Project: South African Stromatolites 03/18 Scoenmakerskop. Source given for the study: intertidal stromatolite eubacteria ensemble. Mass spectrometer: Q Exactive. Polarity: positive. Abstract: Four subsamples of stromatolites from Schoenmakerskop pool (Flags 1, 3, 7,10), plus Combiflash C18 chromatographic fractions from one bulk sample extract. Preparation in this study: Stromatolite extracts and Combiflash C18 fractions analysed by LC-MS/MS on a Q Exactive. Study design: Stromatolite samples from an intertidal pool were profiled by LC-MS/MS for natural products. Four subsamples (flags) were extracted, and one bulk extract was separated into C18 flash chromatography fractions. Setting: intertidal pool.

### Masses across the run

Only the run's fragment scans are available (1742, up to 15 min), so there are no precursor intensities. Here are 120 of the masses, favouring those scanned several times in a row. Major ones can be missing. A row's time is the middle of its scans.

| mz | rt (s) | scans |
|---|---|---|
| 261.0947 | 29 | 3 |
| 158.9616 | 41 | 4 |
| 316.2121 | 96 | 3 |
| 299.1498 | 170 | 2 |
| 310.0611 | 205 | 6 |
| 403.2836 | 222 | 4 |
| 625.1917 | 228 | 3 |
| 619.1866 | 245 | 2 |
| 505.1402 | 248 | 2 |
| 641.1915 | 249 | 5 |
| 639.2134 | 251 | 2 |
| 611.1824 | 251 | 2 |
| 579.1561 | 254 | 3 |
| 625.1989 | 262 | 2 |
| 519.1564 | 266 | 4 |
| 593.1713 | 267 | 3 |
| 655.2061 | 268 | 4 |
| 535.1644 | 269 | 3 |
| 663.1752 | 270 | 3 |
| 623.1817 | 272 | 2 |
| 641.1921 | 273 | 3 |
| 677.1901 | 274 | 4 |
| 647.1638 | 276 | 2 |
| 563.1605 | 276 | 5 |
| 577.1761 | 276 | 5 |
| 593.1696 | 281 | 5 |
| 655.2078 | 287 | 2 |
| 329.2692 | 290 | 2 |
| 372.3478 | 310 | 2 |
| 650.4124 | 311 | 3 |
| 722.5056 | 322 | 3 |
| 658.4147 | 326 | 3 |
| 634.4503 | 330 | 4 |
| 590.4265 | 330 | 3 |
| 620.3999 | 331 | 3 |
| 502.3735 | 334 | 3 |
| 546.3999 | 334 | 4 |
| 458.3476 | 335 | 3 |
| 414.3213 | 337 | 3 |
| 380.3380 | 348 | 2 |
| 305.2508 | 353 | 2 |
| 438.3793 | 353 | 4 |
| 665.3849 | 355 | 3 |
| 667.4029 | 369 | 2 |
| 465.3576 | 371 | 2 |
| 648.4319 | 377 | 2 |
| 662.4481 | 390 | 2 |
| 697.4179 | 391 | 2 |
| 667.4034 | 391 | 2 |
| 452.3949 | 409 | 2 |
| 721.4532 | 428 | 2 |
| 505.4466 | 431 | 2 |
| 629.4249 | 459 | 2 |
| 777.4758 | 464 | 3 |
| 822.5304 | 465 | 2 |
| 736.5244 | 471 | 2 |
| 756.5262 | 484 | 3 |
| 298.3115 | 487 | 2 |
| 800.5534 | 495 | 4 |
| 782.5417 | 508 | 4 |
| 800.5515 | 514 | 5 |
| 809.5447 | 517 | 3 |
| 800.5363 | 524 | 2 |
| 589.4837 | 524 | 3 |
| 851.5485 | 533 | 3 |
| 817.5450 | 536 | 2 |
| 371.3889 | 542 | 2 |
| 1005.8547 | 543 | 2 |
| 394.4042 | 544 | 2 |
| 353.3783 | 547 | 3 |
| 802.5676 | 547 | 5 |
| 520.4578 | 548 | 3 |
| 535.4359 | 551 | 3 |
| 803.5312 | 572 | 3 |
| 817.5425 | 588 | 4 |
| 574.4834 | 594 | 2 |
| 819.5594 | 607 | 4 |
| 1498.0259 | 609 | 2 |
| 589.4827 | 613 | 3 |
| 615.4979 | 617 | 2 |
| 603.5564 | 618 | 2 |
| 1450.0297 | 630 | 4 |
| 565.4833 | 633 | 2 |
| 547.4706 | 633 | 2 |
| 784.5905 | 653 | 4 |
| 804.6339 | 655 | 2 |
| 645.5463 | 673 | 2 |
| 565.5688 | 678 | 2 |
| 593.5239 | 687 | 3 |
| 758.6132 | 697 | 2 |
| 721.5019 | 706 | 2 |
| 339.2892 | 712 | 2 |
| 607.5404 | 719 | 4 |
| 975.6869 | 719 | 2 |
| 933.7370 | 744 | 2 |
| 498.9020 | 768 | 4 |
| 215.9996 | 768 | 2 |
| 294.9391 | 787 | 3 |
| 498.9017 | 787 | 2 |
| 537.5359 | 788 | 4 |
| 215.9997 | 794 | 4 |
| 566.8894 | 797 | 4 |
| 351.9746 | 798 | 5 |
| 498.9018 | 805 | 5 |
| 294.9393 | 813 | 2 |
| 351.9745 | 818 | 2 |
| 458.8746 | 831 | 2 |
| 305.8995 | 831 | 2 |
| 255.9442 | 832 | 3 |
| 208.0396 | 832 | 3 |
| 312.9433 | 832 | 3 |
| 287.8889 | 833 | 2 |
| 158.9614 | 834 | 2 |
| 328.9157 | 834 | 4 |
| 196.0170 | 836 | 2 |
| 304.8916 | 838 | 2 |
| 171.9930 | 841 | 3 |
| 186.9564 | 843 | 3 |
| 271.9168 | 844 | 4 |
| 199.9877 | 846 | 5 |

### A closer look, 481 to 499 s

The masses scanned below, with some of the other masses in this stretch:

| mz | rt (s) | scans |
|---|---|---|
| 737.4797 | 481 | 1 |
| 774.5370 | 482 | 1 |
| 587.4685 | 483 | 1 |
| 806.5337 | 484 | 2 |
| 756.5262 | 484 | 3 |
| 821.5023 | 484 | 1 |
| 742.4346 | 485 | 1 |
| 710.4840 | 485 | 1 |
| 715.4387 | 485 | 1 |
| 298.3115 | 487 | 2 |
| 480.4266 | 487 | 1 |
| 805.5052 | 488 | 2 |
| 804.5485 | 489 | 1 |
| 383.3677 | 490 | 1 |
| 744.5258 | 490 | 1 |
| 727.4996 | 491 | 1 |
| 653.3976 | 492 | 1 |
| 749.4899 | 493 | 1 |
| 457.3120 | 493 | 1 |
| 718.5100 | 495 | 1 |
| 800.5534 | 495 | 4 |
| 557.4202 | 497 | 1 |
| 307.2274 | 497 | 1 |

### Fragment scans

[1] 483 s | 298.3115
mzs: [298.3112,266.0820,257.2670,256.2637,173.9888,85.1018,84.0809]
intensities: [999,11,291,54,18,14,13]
Likely formula C19H39NO ([M+H]+, ion C19H40NO+).

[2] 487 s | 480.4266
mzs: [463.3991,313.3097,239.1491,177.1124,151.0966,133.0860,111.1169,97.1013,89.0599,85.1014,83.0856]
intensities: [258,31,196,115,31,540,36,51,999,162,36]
[M+NH4]+ of C26H54O6; a weak lead is 2-[2-[2-[2-(2-hexadecoxyethoxy)ethoxy]ethoxy]ethoxy]ethanol, CCCCCCCCCCCCCCCCOCCOCCOCCOCCOCCO or something close to it. Confidence 0.69. Likely class: Organooxygen compounds.
Assigned peaks: 463.3991 C26H55O6+ loss of NH3 | 239.1491 C10H23O6+ | 97.1013 C7H13+ | 85.1014 C6H13+

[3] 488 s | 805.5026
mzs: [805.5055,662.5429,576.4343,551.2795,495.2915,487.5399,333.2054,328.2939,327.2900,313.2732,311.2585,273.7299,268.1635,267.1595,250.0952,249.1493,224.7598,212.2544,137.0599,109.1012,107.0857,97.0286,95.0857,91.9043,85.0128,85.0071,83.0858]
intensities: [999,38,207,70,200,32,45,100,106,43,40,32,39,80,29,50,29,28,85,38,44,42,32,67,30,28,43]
By mass alone: 109.1012 C8H13+, 107.0857 C8H11+, 97.0286 C5H5O2+, 95.0857 C7H11+, 83.0858 C6H11+.

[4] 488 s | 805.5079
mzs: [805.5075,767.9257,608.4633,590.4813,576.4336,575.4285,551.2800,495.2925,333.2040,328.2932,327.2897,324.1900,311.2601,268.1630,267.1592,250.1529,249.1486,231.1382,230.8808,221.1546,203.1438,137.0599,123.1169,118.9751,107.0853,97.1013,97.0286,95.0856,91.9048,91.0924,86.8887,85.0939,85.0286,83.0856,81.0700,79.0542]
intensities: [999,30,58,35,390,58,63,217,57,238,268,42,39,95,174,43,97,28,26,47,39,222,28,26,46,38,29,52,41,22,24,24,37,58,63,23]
By mass alone: 123.1169 C9H15+, 107.0853 C8H11+, 97.1013 C7H13+, 97.0286 C5H5O2+, 95.0856 C7H11+, 85.0286 C4H5O2+, 83.0856 C6H11+, 81.0700 C6H9+, 79.0542 C6H7+.

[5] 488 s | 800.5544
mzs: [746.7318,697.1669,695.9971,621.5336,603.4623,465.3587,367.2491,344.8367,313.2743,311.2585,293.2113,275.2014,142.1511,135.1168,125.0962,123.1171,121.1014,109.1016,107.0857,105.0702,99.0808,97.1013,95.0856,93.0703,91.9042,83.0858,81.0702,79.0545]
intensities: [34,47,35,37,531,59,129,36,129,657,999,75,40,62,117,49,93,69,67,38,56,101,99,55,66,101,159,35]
By mass alone: 135.1168 C10H15+, 125.0962 C8H13O+, 121.1014 C9H13+, 109.1016 C8H13+, 107.0857 C8H11+, 99.0808 C6H11O+, 97.1013 C7H13+, 95.0856 C7H11+, 93.0703 C7H9+, 83.0858 C6H11+, 81.0702 C6H9+.

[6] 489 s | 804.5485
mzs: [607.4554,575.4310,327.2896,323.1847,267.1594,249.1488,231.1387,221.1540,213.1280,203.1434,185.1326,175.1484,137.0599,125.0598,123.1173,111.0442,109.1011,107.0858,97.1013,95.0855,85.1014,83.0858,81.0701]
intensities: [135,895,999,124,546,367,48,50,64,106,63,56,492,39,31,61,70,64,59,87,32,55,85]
By mass alone: 111.0442 C6H7O2+, 109.1011 C8H13+, 107.0858 C8H11+, 97.1013 C7H13+, 95.0855 C7H11+, 83.0858 C6H11+, 81.0701 C6H9+.

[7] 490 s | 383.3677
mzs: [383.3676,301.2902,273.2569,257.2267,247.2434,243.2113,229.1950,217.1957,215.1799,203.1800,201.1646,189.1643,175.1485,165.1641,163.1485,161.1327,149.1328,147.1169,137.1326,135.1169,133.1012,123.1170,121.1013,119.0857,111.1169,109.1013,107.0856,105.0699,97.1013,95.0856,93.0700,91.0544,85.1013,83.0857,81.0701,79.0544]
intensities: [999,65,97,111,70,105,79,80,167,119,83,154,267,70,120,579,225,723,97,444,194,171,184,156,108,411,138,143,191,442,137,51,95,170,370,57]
Composition C28H47+; not identified further. Confidence 1.00. Likely class: Steroids and steroid derivatives.
Ranked candidates: Campesterol, CC(C)C(C)CCC(C)C1CCC2C3CC=C4CC(O)CCC4(C)C3CCC12C as [M+H-H2O]+ (26%) | 6alpha-hydroxycampestanol, CC(C)C(C)CCC(C)C1CCC2C3CC(O)C4CC(O)CCC4(C)C3CCC12C as [M+H-2H2O]+ (4%) | something else (70%)
Assigned peaks: 383.3676 precursor | 301.2902 C22H37+ loss of C6H10 | 273.2569 C20H33+ loss of C8H14 | 257.2267 C19H29+ loss of C9H18 | 243.2113 C18H27+ loss of C10H20 | 229.1950 C17H25+ loss of C11H22 | 217.1957 C16H25+ loss of C12H22 | 215.1799 C16H23+ loss of C12H24 | 203.1800 C15H23+ loss of C13H24 | 201.1646 C15H21+ loss of C13H26 | 189.1643 C14H21+ loss of C14H26 | 175.1485 C13H19+ | 165.1641 C12H21+ | 163.1485 C12H19+ | 161.1327 C12H17+ | 149.1328 C11H17+ | 147.1169 C11H15+ | 137.1326 C10H17+ | 135.1169 C10H15+ | 133.1012 C10H13+ | 123.1170 C9H15+ | 121.1013 C9H13+ | 119.0857 C9H11+ | 111.1169 C8H15+ | 109.1013 C8H13+ | 107.0856 C8H11+ | 105.0699 C8H9+ | 97.1013 C7H13+ | 95.0856 C7H11+ | 93.0700 C7H9+ | 91.0544 C7H7+ | 85.1013 C6H13+ | 83.0857 C6H11+ | 81.0701 C6H9+ | 79.0544 C6H7+

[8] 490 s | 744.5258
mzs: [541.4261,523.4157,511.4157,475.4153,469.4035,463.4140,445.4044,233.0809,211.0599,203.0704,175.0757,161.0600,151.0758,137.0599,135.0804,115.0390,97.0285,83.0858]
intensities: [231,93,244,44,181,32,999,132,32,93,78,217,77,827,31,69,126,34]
Tentative composition C40H74NO11+. Confidence 0.68.
Assigned peaks: 475.4153 C31H55O3+ | 445.4044 C30H53O2+ | 233.0809 C13H13O4+ | 203.0704 C12H11O3+ | 175.0757 C11H11O2+ | 161.0600 C10H9O2+ | 151.0758 C9H11O2+ | 137.0599 C8H9O2+ | 115.0390 C5H7O3+ | 97.0285 C5H5O2+

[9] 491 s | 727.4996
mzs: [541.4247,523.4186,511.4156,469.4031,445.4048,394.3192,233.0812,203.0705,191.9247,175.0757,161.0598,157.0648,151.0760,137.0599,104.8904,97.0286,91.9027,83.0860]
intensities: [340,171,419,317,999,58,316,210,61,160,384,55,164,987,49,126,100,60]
By mass alone: 151.0760 C9H11O2+, 97.0286 C5H5O2+, 83.0860 C6H11+.

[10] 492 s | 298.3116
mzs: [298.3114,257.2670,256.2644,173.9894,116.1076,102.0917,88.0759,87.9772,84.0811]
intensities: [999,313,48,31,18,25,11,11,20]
Likely formula C19H39NO ([M+H]+, ion C19H40NO+).

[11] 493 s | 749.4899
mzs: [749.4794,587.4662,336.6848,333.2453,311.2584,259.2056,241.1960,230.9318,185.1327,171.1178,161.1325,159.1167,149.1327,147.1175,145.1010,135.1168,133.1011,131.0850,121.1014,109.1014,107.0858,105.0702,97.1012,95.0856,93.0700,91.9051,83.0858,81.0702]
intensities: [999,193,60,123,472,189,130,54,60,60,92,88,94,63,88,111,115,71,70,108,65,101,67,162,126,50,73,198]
By mass alone: 161.1325 C12H17+, 159.1167 C12H15+, 149.1327 C11H17+, 147.1175 C11H15+, 145.1010 C11H13+, 135.1168 C10H15+, 133.1011 C10H13+, 121.1014 C9H13+, 109.1014 C8H13+, 107.0858 C8H11+, 105.0702 C8H9+, 97.1012 C7H13+, 95.0856 C7H11+, 93.0700 C7H9+, 83.0858 C6H11+, 81.0702 C6H9+. Formula candidates: C48H65N2O5+ 0.15.

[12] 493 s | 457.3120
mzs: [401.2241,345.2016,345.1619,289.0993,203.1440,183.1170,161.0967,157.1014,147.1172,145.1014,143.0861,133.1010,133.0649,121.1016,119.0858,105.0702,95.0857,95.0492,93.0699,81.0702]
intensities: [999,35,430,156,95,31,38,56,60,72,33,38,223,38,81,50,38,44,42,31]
Tentative composition C32H41O2+. A better scan would help confirm this. Some main peaks are unassigned, so the spectrum may be mixed.

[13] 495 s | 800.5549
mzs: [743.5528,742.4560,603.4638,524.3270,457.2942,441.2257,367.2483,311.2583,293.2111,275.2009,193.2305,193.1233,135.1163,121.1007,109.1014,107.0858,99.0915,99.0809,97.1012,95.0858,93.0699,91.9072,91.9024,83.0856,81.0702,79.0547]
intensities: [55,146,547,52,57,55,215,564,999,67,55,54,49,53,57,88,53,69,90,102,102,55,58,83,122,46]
By mass alone: 121.1007 C9H13+, 109.1014 C8H13+, 107.0858 C8H11+, 99.0915 C5H11N2+, 99.0809 C6H11O+, 97.1012 C7H13+, 95.0858 C7H11+, 93.0699 C7H9+, 83.0856 C6H11+, 81.0702 C6H9+.

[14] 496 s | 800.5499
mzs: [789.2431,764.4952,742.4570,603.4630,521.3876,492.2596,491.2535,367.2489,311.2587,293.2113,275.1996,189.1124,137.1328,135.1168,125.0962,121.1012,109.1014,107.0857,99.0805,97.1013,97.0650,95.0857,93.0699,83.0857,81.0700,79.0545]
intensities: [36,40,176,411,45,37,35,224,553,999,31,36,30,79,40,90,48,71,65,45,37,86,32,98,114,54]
By mass alone: 135.1168 C10H15+, 121.1012 C9H13+, 107.0857 C8H11+, 99.0805 C6H11O+, 95.0857 C7H11+, 83.0857 C6H11+, 81.0700 C6H9+, 79.0545 C6H7+.

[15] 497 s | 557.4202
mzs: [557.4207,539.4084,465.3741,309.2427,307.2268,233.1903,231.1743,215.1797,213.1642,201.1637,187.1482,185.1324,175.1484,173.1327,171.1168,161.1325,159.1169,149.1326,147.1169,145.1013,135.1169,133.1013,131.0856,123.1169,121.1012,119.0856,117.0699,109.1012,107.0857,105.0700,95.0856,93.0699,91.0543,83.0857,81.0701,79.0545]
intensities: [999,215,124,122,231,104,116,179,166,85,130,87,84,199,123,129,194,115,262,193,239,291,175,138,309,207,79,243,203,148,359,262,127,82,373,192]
Composition C35H57O5+; not identified further. Confidence 0.98.
Assigned peaks: 557.4207 precursor | 539.4084 C35H55O4+ loss of H2O | 465.3741 C32H49O2+ loss of C3H8O3 | 309.2427 C19H33O3+ | 307.2268 C19H31O3+ | 233.1903 C16H25O+ | 231.1743 C16H23O+ | 215.1797 C16H23+ | 213.1642 C16H21+ | 201.1637 C15H21+ | 187.1482 C14H19+ | 185.1324 C14H17+ | 175.1484 C13H19+ | 173.1327 C13H17+ | 171.1168 C13H15+ | 161.1325 C12H17+ | 159.1169 C12H15+ | 149.1326 C11H17+ | 147.1169 C11H15+ | 145.1013 C11H13+ | 135.1169 C10H15+ | 133.1013 C10H13+ | 131.0856 C10H11+ | 123.1169 C9H15+ | 121.1012 C9H13+ | 119.0856 C9H11+ | 117.0699 C9H9+ | 109.1012 C8H13+ | 107.0857 C8H11+ | 105.0700 C8H9+ | 95.0856 C7H11+ | 93.0699 C7H9+ | 91.0543 C7H7+ | 83.0857 C6H11+ | 81.0701 C6H9+ | 79.0545 C6H7+

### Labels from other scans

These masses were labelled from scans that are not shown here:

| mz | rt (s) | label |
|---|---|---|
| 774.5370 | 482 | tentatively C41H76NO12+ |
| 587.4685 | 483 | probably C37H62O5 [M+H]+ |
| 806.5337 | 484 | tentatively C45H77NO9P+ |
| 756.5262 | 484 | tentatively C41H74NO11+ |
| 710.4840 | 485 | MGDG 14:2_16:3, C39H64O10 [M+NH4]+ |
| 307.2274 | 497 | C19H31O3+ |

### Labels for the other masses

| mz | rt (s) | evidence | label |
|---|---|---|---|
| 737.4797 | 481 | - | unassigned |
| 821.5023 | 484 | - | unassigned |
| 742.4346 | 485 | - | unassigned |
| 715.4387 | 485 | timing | probably [M+Na]+ of the molecule that gives 710.4840 (MGDG 14:2_16:3) |
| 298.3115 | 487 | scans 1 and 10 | probably C19H39NO [M+H]+ |
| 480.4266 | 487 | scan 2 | tentatively 2-[2-[2-[2-(2-hexadecoxyethoxy)ethoxy]ethoxy]ethoxy]ethanol or an isomer, C26H54O6 [M+NH4]+, usually a lab contaminant |
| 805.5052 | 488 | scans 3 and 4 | unassigned |
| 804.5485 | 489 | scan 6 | unassigned |
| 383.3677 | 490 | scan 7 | C28H47+ |
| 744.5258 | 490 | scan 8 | tentatively C40H74NO11+ |
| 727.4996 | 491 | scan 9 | unassigned |
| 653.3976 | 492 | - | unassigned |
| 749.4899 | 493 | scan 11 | unassigned |
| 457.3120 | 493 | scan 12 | tentatively C32H41O2+ (the spectrum may be mixed) |
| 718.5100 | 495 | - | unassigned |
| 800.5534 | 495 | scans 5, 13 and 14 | unassigned |
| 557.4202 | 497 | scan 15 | C35H57O5+ |

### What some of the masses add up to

- At 485 s, 2 masses probably come from one molecule, MGDG 14:2_16:3 (C39H64O10): 710.4840 [M+NH4]+ and 715.4387 [M+Na]+.